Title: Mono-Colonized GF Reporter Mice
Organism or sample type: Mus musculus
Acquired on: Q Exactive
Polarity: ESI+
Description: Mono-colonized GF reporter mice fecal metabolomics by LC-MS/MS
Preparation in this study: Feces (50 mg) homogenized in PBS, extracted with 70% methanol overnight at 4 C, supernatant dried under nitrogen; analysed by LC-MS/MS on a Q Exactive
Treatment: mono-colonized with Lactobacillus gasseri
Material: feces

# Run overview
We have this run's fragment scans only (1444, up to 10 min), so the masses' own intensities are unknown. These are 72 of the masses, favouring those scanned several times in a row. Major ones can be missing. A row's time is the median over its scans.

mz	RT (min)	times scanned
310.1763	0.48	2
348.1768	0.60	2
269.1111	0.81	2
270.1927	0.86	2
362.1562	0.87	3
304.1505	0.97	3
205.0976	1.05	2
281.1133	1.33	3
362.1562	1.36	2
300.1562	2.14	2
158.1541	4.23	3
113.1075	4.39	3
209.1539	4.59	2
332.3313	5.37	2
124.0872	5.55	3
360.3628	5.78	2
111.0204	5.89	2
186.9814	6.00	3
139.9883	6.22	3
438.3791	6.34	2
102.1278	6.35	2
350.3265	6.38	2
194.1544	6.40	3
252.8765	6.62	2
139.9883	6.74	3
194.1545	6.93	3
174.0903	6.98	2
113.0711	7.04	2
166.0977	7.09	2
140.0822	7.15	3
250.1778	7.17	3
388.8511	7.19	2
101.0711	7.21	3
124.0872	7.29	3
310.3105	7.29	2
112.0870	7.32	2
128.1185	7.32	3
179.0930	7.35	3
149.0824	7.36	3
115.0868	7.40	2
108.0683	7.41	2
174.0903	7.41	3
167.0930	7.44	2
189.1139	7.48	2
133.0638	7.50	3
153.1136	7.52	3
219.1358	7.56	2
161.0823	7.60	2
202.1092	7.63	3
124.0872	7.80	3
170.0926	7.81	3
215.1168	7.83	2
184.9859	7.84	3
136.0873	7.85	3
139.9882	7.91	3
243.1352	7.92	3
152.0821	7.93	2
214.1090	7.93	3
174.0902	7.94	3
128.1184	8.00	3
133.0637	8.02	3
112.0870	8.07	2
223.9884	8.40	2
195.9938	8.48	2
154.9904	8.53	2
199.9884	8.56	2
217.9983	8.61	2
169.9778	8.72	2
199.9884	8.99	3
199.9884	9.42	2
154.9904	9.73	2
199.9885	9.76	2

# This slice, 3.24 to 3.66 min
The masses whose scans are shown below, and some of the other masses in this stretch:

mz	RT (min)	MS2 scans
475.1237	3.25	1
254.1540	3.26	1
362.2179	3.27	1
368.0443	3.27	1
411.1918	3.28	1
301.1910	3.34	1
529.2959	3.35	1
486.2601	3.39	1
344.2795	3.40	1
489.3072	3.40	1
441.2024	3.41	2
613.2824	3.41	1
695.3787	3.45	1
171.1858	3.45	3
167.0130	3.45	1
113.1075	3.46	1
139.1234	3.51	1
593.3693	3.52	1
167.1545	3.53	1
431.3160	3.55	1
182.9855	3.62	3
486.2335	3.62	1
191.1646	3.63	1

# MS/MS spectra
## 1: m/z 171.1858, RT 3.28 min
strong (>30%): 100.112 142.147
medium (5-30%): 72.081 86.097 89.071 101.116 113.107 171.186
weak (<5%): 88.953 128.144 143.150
Likely formula C10H22N2 ([M+H]+, ion C10H23N2+).
Structure candidates for C10H22N2 [M+H]+, most likely first: N,N,N',N'-tetraethylethene-1,2-diamine, CCN(C=CN(CC)CC)CC 17%; something else 83%
Peaks: 72.081 C4H10N+ loss of C6H13N; 86.097 C5H12N+ loss of C5H11N; 100.112 C6H14N+ loss of C4H9N; 113.107 C6H13N2+ loss of C4H10; 128.144 C8H18N+ loss of C2H5N; 171.186 precursor

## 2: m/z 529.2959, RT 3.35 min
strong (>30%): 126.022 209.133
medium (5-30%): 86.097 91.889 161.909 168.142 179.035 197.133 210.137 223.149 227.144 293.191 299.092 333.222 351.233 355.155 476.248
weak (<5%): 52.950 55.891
Likely formula C26H41NO7S ([M+NH4]+, ion C26H45N2O7S+). Likely class: Steroids and steroid derivatives.
Structure candidates for C26H41NO7S [M+NH4]+, most likely first: CC(CCC(=O)NCCS(=O)(=O)O)C1CCC2C3C(=O)CC4CC(=O)CCC4(C)C3CC(O)C12C (in silico) 11%; something else 89%
Peaks: 86.097 C5H12N+; 126.022 C2H8NO3S+; 179.035 C9H7O4+; 197.133 C15H17+; 223.149 C17H19+; 227.144 C16H19O+; 299.092 C9H19N2O7S+; 355.155 C13H27N2O7S+; 476.248 C26H38NO5S+ loss of 2 H2O + NH3

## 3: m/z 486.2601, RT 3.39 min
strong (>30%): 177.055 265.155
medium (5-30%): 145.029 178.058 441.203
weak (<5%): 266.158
Tentative formulas, best first: C26H36N3O6+ 0.54. If C26H36N3O6+: assigned ions: 441.203 C24H29N2O6+, 265.155 C14H21N2O3+, 177.055 C10H9O3+, 145.029 C9H5O2+.

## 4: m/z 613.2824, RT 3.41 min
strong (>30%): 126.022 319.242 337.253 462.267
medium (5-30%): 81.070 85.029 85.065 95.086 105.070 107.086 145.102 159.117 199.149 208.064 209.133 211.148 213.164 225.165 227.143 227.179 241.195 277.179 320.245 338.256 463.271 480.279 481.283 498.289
The ion is C26H49N2O10S2+. Likely class: Steroids and steroid derivatives.
Peaks: 81.070 C6H9+; 85.029 C4H5O2+; 85.065 C5H9O+; 95.086 C7H11+; 105.070 C8H9+; 107.086 C8H11+; 126.022 C2H8NO3S+; 145.102 C11H13+; 159.117 C12H15+; 199.149 C15H19+; 208.064 C7H14NO4S+; 211.148 C16H19+; 213.164 C16H21+; 225.165 C17H21+; 227.143 C16H19O+; 227.179 C17H23+; 241.195 C18H25+; 277.179 C17H25O3+; 480.279 C22H42NO10+

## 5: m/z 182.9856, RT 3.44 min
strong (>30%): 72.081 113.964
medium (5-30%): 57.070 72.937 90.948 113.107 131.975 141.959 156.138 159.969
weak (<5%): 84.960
Likely iron adduct ion: FeC5H7N2O2+.

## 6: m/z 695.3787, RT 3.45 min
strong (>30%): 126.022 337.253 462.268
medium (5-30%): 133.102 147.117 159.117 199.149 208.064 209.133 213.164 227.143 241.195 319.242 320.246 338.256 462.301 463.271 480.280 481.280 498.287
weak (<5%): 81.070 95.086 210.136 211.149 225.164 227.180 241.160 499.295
The ion is C32H59N2O12S+.
Peaks: 81.070 C6H9+; 95.086 C7H11+; 126.022 C2H8NO3S+; 133.102 C10H13+; 147.117 C11H15+; 159.117 C12H15+; 199.149 C15H19+; 208.064 C7H14NO4S+; 211.149 C16H19+; 213.164 C16H21+; 225.164 C17H21+; 227.143 C16H19O+; 227.180 C17H23+; 241.160 C17H21O+; 241.195 C18H25+; 480.280 C22H42NO10+; 481.280 C26H41O8+; 499.295 C23H47O9S+

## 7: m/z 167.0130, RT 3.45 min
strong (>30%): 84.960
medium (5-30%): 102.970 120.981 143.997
Likely inorganic or metal-containing ion.

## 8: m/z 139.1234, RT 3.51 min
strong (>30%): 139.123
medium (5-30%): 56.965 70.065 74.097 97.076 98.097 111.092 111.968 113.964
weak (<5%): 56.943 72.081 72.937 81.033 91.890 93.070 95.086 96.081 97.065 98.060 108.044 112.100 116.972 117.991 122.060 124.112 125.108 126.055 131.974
Best ion formula, uncertain: C8H15N2+. A better scan would help confirm this.
Peaks: 70.065 C4H8N+ loss of C4H7N; 72.081 C4H10N+ loss of C4H5N; 74.097 C4H12N+ loss of C4H3N; 93.070 C7H9+ loss of CH6N2; 95.086 C7H11+ loss of CH4N2; 96.081 C6H10N+ loss of C2H5N; 97.076 C5H9N2+ loss of C3H6; 98.097 C6H12N+ loss of C2H3N; 111.092 C6H11N2+ loss of C2H4; 125.108 C7H13N2+ loss of CH2; 139.123 precursor

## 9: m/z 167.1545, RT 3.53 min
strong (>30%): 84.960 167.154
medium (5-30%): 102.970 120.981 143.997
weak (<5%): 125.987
Best ion formula, uncertain: C10H19N2+. The call may need more than this one scan. Much of the strong signal is not assigned to this ion.

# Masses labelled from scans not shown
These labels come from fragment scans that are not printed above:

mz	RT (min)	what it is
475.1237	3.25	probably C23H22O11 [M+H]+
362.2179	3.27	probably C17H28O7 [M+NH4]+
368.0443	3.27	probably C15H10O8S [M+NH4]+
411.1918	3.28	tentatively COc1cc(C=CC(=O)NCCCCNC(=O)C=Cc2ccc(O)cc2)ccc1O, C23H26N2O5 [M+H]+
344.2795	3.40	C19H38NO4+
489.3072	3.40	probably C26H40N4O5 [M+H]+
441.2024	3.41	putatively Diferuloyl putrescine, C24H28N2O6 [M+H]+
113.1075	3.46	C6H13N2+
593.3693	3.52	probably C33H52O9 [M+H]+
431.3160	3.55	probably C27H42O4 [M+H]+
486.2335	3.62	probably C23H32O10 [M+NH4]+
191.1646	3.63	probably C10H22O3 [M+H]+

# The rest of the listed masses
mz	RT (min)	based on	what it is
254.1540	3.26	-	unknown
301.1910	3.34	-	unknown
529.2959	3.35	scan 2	probably C26H41NO7S [M+NH4]+
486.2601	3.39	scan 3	unknown
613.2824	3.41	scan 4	C26H49N2O10S2+
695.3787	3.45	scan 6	C32H59N2O12S+
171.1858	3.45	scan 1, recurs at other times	probably C10H22N2 [M+H]+ (perhaps background, or a peak's tail)
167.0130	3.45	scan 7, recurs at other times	probably an inorganic or metal-containing ion (perhaps background, or a peak's tail)
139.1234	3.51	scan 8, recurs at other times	tentatively C8H15N2+ (perhaps background, or a peak's tail)
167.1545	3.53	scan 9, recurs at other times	tentatively C10H19N2+ (the spectrum may be mixed) (perhaps background, or a peak's tail)
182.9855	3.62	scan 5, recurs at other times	probably an iron adduct ion (perhaps background, or a peak's tail)